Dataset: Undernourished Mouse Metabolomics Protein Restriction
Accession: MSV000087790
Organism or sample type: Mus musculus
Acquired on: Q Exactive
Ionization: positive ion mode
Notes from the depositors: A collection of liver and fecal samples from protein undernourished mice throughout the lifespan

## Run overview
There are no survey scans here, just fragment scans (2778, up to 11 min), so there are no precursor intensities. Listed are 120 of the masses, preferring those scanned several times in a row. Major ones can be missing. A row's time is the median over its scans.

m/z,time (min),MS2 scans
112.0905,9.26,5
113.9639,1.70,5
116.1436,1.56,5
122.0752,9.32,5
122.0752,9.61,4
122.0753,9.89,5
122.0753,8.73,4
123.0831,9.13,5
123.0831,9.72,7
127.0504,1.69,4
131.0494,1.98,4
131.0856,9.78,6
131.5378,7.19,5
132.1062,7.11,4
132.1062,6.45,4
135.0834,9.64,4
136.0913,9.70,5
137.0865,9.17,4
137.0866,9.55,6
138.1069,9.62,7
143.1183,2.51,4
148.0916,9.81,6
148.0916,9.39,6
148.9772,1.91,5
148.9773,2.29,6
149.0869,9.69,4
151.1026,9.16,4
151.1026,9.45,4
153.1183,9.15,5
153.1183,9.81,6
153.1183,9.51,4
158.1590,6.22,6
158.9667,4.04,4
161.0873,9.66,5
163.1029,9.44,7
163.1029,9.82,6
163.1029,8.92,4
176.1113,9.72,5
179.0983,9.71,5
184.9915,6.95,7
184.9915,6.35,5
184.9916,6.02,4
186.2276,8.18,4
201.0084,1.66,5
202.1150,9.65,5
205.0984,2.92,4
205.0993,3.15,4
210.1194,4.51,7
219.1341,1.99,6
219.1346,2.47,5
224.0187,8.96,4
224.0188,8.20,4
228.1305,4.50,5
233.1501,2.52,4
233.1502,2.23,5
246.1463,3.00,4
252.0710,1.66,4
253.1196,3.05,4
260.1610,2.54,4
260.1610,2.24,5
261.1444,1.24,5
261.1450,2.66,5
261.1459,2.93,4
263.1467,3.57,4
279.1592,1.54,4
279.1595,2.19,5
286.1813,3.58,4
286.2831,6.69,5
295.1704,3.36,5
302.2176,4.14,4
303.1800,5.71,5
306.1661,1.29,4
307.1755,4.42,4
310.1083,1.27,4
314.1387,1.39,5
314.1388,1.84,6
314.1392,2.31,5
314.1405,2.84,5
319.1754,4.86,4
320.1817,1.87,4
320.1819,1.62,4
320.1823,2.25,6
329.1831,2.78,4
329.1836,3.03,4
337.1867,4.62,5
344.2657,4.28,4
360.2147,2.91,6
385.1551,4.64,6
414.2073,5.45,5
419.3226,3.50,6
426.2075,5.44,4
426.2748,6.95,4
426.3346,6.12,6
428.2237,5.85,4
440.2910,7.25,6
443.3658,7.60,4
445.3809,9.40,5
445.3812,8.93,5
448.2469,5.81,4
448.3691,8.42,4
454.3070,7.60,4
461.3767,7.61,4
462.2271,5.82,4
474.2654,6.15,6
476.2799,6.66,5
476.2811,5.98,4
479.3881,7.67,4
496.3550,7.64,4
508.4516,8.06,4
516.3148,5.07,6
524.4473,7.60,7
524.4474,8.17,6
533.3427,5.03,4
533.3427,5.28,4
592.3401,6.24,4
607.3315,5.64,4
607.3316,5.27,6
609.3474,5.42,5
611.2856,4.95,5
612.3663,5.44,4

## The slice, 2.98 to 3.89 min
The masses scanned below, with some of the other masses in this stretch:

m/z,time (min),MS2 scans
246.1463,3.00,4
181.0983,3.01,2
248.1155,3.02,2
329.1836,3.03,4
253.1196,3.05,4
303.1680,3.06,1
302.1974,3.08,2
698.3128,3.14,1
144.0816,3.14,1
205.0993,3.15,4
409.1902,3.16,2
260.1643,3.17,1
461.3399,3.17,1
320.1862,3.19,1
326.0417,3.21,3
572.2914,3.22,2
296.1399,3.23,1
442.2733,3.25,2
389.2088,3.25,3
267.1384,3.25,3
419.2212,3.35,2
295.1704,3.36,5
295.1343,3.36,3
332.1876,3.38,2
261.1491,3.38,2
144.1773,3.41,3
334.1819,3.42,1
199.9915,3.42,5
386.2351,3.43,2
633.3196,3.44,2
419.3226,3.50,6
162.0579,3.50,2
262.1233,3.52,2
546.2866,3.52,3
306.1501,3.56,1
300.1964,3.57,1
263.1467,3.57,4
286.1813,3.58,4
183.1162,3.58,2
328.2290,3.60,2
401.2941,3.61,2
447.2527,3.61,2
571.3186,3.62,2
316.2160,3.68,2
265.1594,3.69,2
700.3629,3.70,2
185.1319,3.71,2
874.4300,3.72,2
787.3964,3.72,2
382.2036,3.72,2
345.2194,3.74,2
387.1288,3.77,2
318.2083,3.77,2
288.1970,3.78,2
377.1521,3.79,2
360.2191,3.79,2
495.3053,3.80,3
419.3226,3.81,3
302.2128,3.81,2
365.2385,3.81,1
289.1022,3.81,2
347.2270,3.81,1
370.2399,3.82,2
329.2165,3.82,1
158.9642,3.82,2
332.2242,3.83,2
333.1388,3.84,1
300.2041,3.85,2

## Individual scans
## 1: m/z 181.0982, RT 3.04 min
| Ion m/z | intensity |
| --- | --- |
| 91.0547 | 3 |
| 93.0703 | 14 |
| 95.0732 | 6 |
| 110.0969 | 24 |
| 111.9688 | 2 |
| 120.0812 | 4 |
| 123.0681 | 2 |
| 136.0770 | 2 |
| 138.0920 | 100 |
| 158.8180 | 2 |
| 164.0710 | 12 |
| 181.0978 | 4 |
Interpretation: Composition C9H13N2O2+; not identified further. Estimated probability 1.00.
Peaks:
93.0703 = C7H9+ (C2H4N2O2 lost)
110.0969 = C7H12N+ (C2HNO2 lost)
120.0812 = C8H10N+ (CH3NO2 lost)
138.0920 = C8H12NO+ (HNCO lost)
164.0710 = C9H10NO2+ (NH3 lost)
181.0978 = C9H13N2O2+ precursor

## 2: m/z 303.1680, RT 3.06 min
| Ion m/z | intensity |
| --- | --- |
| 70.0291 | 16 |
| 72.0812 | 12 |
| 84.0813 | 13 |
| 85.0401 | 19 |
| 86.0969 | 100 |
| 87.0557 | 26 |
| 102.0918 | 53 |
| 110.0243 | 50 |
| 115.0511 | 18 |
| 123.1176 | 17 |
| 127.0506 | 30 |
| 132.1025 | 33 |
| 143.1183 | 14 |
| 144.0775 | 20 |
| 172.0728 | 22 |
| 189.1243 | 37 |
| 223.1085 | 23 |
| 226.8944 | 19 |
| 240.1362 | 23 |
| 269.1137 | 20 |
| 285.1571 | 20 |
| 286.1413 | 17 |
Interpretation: Ion C12H23N4O5+, likely [M+H]+ of C12H22N4O5; structure open. Estimated probability 1.00.
Peaks:
70.0291 = C3H4NO+
72.0812 = C4H10N+
84.0813 = C5H10N+
85.0401 = C3H5N2O+
86.0969 = C5H12N+
87.0557 = C3H7N2O+
102.0918 = C5H12NO+
110.0243 = C5H4NO2+
115.0511 = C4H7N2O2+
123.1176 = C9H15+
127.0506 = C5H7N2O2+
132.1025 = C6H14NO2+
143.1183 = C7H15N2O+
144.0775 = C5H10N3O2+
189.1243 = C8H17N2O3+
223.1085 = C11H15N2O3+
285.1571 = C12H21N4O4+ (H2O lost)
286.1413 = C12H20N3O5+ (NH3 lost)

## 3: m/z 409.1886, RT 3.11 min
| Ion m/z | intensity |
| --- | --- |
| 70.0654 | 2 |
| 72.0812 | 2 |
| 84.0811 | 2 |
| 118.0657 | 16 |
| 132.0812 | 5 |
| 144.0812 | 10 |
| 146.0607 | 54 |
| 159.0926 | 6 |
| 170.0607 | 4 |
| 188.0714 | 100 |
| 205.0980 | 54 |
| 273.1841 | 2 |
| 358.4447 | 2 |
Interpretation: Composition C22H25N4O4+; not identified further. Estimated probability 0.99.
Peaks:
118.0657 = C8H8N+
132.0812 = C9H10N+
144.0812 = C10H10N+
146.0607 = C9H8NO+
159.0926 = C10H11N2+
170.0607 = C11H8NO+
188.0714 = C11H10NO2+
205.0980 = C11H13N2O2+

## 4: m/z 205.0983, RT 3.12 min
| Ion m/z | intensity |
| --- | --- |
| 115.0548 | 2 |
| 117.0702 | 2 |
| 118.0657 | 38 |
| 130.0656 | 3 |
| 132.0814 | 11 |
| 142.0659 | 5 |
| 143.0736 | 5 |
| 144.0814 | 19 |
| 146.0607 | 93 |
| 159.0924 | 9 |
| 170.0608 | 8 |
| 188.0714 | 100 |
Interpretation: Neutral formula C11H12N2O2 ([M+H]+); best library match Tryptophan, SMILES c1ccc2c(CC(N)C(=O)O)c[nH]c2c1. No standard was run, so an isomer is possible.
Peaks:
115.0548 = C9H7+ (C2H6N2O2 lost)
117.0702 = C9H9+ (C2H4N2O2 lost)
118.0657 = C8H8N+ (C3H5NO2 lost)
130.0656 = C9H8N+ indolylmethyl (quinolinium)
132.0814 = C9H10N+ (C2H3NO2 lost)
142.0659 = C10H8N+ (CH5NO2 lost)
144.0814 = C10H10N+ (CH3NO2 lost)
146.0607 = C9H8NO+ (C2H5NO lost)
159.0924 = C10H11N2+ tryptophan immonium
170.0608 = C11H8NO+ (H2O + NH3 lost)
188.0714 = C11H10NO2+ (NH3 lost)

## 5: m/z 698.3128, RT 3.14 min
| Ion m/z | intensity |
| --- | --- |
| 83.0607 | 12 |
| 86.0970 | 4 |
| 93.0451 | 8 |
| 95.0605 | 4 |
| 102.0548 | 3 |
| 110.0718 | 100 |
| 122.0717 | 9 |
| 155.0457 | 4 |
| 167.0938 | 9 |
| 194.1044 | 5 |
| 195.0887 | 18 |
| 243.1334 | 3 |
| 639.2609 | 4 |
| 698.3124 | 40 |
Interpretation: By mass alone: 93.0451 C5H5N2+, 83.0607 C4H7N2+.

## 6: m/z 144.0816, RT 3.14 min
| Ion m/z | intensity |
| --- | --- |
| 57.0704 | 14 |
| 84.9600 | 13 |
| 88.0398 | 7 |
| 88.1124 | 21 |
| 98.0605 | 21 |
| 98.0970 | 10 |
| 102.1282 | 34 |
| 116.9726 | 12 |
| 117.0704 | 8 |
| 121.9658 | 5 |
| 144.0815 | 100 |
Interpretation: Tentative composition C10H10N+. A better scan would help confirm this.

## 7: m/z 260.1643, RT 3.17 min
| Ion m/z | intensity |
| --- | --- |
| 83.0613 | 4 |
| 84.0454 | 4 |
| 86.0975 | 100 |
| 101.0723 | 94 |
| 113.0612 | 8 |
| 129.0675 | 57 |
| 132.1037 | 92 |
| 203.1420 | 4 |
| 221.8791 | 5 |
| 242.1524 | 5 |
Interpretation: Tentative composition C16H22NO2+. Another ion of the same compound would help confirm this. Some main peaks are unassigned, so the spectrum may be mixed.

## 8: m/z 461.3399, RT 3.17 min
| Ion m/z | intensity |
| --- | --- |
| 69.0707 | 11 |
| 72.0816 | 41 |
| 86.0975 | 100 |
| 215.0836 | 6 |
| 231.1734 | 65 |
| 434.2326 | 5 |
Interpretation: The ion at 231.1734 would be the monomer if this is a proton-bound dimer. By mass alone: 72.0816 C4H10N+, 69.0707 C5H9+.

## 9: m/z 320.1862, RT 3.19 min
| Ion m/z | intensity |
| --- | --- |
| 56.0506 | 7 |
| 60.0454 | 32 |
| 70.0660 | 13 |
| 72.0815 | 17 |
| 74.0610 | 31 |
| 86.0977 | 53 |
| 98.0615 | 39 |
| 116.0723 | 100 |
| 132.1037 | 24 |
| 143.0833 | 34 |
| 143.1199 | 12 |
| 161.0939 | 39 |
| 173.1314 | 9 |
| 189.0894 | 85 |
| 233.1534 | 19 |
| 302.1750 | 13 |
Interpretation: Neutral losses: H2O to 302.1750. By mass alone: 72.0815 C4H10N+, 70.0660 C4H8N+.

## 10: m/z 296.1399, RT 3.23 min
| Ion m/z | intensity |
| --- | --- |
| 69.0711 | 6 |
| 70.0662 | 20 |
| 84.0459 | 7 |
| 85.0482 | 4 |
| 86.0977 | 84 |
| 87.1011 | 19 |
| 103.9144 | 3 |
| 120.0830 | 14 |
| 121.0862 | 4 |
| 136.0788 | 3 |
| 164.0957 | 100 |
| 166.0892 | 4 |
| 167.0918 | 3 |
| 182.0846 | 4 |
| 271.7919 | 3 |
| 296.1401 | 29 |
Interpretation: Tentative composition C17H18N3O2+. This spectrum alone may not be enough to confirm it.

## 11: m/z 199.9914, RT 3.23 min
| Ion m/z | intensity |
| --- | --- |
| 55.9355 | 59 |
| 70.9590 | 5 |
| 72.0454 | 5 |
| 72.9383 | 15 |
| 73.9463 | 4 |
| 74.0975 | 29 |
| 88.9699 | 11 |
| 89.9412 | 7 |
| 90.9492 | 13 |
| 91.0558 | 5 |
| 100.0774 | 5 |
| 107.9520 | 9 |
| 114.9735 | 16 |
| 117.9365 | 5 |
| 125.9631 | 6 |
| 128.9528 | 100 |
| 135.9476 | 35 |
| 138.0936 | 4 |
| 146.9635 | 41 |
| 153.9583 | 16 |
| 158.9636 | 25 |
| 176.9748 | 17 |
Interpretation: Reads as inorganic or metal-containing ion. Estimated probability 0.80.

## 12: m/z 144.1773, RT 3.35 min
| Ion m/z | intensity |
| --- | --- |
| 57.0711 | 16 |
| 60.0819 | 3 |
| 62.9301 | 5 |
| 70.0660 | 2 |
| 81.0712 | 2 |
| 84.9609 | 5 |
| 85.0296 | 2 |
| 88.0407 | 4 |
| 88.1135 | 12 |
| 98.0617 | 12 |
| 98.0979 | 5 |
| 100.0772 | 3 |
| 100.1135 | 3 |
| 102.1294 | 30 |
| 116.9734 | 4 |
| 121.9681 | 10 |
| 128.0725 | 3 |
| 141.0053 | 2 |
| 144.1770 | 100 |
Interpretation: Neutral losses: C3H6 to 102.1294, C4H8 to 88.1135.

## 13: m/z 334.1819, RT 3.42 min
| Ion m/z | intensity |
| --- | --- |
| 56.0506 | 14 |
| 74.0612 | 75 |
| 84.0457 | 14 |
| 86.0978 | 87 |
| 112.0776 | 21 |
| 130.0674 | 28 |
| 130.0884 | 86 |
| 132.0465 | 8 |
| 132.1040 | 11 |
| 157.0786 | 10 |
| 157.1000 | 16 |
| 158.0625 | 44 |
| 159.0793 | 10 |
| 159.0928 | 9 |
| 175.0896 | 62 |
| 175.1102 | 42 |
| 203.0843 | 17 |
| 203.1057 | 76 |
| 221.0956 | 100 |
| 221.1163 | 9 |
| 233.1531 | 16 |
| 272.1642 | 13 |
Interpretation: Ion C14H28N3O4S+, likely [M+H]+ of C14H27N3O4S; structure open. A better scan would help confirm this. Estimated probability 0.79.
Chance of each structure for C14H27N3O4S [M+H]+:
Ala-Ile-Met, CCC(C)C(NC(=O)C(C)N)C(=O)NC(CCSC)C(=O)O (23%)
Ala-Leu-Met, CSCCC(NC(=O)C(CC(C)C)NC(=O)C(C)N)C(=O)O (6%)
not listed (71%)
Peaks:
157.0786 = C7H13N2S+
158.0625 = C7H12NOS+
175.0896 = C7H15N2OS+
175.1102 = C10H13N3+•
203.0843 = C8H15N2O2S+
203.1057 = C13H15O2+
221.0956 = C8H17N2O3S+
221.1163 = C13H17O3+
233.1531 = C13H19N3O+•

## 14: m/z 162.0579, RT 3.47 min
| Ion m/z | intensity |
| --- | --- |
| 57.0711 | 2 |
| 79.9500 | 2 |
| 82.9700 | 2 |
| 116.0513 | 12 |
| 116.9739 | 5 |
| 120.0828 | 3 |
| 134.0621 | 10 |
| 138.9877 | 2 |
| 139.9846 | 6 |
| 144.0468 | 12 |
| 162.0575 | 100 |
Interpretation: Tentative composition C6H12NO2S+. Another ion of the same compound would help confirm this.

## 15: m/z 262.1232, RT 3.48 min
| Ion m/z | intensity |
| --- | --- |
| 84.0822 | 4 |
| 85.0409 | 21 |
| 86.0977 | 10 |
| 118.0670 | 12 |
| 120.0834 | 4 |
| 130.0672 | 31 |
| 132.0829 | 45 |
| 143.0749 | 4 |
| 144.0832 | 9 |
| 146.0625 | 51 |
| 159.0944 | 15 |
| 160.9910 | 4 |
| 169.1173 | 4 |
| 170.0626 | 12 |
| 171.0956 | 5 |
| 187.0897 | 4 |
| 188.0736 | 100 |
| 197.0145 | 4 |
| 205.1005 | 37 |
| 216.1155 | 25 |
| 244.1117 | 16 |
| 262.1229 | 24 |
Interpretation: Tentative composition C10H20N3O3S+. Estimated probability 0.73.
Peaks:
120.0834 = C5H14NS+
144.0832 = C7H14NS+
146.0625 = C6H12NOS+
159.0944 = C7H15N2S+
170.0626 = C8H12NOS+ (C2H8N2O2 lost)
171.0956 = C8H15N2S+ (C2H5NO3 lost)
188.0736 = C8H14NO2S+ (C2H6N2O lost)
205.1005 = C8H17N2O2S+ (C2H3NO lost)
216.1155 = C9H18N3OS+ (CH2O2 lost)
244.1117 = C10H18N3O2S+ (H2O lost)
262.1229 = C10H20N3O3S+ precursor

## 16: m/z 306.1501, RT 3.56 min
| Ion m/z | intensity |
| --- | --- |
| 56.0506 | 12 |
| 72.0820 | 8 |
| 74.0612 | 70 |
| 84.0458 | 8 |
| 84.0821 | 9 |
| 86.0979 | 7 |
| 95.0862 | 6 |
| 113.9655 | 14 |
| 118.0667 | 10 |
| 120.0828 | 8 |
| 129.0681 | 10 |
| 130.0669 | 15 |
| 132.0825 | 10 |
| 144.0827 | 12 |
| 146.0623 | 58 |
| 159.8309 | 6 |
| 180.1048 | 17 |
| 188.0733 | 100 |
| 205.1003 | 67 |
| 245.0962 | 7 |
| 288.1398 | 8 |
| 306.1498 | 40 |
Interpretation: Tentative composition C12H24N3O4S+. A better scan would help confirm this.

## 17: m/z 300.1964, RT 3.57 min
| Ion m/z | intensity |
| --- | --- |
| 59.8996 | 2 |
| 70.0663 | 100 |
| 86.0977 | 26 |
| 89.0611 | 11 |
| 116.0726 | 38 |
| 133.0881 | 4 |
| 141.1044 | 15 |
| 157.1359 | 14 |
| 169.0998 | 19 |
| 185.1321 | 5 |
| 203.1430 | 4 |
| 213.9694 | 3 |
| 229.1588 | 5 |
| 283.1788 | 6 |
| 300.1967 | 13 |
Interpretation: Tentative composition C19H26NO2+. This spectrum alone may not be enough to confirm it.

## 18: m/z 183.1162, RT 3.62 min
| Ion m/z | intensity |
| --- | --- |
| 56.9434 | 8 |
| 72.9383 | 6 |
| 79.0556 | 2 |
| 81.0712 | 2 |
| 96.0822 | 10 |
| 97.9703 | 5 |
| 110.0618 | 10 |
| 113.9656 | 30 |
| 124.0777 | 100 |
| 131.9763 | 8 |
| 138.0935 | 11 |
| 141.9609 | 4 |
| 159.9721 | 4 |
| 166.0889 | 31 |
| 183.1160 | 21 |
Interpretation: Neutral losses: NH3 to 166.0889, CH3NO to 138.0935.

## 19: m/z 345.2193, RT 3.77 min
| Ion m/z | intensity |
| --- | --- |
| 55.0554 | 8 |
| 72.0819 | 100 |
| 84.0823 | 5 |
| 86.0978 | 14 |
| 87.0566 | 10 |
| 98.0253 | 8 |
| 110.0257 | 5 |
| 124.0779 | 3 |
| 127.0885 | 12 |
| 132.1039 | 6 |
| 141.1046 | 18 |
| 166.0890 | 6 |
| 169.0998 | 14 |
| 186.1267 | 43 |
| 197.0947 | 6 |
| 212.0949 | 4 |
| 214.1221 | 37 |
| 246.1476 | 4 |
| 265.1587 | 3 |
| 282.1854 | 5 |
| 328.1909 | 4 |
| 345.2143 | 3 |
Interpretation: Tentative composition C20H29N2O3+. A better scan would help confirm this.

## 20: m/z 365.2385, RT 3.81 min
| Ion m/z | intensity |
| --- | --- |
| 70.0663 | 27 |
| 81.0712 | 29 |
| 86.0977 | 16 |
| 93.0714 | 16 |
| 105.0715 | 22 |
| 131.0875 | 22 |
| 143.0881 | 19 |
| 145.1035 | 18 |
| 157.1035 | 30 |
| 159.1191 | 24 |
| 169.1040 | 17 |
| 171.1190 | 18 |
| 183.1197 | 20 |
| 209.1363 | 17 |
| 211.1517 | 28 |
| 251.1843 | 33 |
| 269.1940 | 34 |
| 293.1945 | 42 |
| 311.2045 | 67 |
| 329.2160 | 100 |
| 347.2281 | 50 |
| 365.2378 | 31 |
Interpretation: Neutral losses: H2O to 347.2281, 2 H2O to 329.2160.

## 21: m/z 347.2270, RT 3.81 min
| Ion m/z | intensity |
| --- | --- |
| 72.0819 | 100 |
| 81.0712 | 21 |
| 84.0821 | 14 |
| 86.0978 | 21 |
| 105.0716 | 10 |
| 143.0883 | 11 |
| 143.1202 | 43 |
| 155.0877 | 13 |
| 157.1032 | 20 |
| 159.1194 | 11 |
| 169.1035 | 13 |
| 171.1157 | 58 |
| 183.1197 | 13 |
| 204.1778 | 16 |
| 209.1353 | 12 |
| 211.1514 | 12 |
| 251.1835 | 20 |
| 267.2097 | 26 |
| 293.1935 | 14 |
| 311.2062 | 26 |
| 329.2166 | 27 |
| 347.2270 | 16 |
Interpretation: Neutral losses: H2O to 329.2166, 2 H2O to 311.2062.

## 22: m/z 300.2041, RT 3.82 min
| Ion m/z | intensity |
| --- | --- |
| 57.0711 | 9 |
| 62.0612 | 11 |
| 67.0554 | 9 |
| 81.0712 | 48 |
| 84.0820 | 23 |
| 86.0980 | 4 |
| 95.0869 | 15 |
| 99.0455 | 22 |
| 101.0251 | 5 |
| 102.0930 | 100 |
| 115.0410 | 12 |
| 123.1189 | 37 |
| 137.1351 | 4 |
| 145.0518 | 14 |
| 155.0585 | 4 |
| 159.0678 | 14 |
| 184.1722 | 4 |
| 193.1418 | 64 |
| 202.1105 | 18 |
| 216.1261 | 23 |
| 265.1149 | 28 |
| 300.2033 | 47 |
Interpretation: Tentative composition C13H26N5O3+. This spectrum alone may not be enough to confirm it.

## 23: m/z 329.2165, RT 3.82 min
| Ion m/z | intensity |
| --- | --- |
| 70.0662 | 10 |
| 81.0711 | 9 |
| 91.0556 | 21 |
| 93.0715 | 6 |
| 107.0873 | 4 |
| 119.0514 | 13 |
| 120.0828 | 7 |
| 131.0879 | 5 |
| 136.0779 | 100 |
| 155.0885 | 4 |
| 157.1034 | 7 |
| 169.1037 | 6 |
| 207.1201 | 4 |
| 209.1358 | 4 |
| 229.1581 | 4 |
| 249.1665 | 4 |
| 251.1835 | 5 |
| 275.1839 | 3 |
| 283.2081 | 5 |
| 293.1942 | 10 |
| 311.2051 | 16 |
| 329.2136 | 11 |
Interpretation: Neutral losses: H2O to 311.2051, 2 H2O to 293.1942.

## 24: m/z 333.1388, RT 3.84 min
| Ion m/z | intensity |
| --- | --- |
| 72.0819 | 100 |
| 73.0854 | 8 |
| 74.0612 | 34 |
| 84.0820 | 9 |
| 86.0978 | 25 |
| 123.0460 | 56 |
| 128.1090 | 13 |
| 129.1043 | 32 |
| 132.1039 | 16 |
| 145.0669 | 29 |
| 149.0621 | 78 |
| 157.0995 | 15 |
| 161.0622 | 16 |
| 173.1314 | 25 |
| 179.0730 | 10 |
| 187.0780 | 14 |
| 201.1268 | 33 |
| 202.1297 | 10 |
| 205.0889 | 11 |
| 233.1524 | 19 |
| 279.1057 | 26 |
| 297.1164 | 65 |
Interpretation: Neutral losses: 2 H2O to 297.1164, 3 H2O to 279.1057.

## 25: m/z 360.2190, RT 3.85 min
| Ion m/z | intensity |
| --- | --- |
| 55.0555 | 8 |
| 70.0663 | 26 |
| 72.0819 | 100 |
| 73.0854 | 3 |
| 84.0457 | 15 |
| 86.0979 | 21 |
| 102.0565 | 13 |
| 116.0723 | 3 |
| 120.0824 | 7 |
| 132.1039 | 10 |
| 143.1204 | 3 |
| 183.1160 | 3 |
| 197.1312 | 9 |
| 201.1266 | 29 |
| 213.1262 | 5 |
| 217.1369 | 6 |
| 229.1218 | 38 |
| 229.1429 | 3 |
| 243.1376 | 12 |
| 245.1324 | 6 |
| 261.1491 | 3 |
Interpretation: Tentative composition C21H30NO4+. This spectrum alone may not be enough to confirm it.

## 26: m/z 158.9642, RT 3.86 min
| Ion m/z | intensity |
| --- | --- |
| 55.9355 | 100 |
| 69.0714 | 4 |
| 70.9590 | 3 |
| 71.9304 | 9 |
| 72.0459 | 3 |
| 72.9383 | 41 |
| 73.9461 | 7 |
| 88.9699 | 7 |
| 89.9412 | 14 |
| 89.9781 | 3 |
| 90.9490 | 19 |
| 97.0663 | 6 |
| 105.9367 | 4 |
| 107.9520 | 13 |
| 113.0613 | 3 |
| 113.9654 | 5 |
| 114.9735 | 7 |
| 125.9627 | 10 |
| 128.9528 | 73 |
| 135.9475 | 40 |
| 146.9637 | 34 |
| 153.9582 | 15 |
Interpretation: Reads as salt cluster ion. Estimated probability 0.80.

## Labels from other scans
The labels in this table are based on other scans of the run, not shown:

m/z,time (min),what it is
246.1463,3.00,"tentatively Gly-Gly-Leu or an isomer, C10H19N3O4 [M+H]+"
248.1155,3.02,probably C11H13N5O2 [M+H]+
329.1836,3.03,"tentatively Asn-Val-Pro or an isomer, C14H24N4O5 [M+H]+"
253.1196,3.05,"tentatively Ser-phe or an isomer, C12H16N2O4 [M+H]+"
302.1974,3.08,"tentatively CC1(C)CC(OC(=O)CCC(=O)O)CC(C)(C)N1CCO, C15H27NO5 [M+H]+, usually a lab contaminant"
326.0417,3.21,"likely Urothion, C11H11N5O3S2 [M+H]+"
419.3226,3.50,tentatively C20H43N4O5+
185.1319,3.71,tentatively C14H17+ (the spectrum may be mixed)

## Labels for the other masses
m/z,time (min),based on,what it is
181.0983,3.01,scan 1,C9H13N2O2+
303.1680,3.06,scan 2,probably C12H22N4O5 [M+H]+
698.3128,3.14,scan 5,not assigned
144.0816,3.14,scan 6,tentatively C10H10N+
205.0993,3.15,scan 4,"putatively Tryptophan, C11H12N2O2 [M+H]+"
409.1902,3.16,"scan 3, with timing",probably [2M+H]+ of the molecule that gives 205.0993 (putatively Tryptophan)
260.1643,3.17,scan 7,tentatively C16H22NO2+ (the spectrum may be mixed)
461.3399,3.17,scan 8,not assigned
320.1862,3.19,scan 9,not assigned
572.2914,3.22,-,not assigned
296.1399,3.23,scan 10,tentatively C17H18N3O2+
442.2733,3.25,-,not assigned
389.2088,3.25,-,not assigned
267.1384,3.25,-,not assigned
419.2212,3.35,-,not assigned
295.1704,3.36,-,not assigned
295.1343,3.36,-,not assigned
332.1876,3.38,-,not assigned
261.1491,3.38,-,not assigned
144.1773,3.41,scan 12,not assigned
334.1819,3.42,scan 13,probably C14H27N3O4S [M+H]+
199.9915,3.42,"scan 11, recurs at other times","probably an inorganic or metal-containing ion (perhaps background, or a peak's tail)"
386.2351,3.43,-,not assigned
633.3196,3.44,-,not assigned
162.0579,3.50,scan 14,tentatively C6H12NO2S+
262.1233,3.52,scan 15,tentatively C10H20N3O3S+
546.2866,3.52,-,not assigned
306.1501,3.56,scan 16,tentatively C12H24N3O4S+
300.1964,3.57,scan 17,tentatively C19H26NO2+
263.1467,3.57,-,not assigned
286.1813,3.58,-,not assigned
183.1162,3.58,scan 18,not assigned
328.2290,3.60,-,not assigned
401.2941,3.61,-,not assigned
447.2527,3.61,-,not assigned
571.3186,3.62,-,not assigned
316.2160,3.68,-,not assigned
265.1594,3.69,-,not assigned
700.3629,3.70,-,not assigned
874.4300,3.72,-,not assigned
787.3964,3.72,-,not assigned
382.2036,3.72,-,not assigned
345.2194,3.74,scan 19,tentatively C20H29N2O3+
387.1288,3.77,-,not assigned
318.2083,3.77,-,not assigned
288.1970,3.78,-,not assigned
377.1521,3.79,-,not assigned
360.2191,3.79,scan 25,tentatively C21H30NO4+
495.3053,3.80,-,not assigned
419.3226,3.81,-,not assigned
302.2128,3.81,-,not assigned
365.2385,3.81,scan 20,not assigned
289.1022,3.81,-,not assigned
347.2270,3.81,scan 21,not assigned
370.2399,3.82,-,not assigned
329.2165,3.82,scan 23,not assigned
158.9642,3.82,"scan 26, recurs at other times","probably a salt cluster ion (perhaps background, or a peak's tail)"
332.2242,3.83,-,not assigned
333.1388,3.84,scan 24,not assigned
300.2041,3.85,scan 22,tentatively C13H26N5O3+

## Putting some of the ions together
- At 3.15 min, 2 masses probably come from one molecule, putatively Tryptophan (C11H12N2O2): 205.0993 [M+H]+ and 409.1902 [2M+H]+.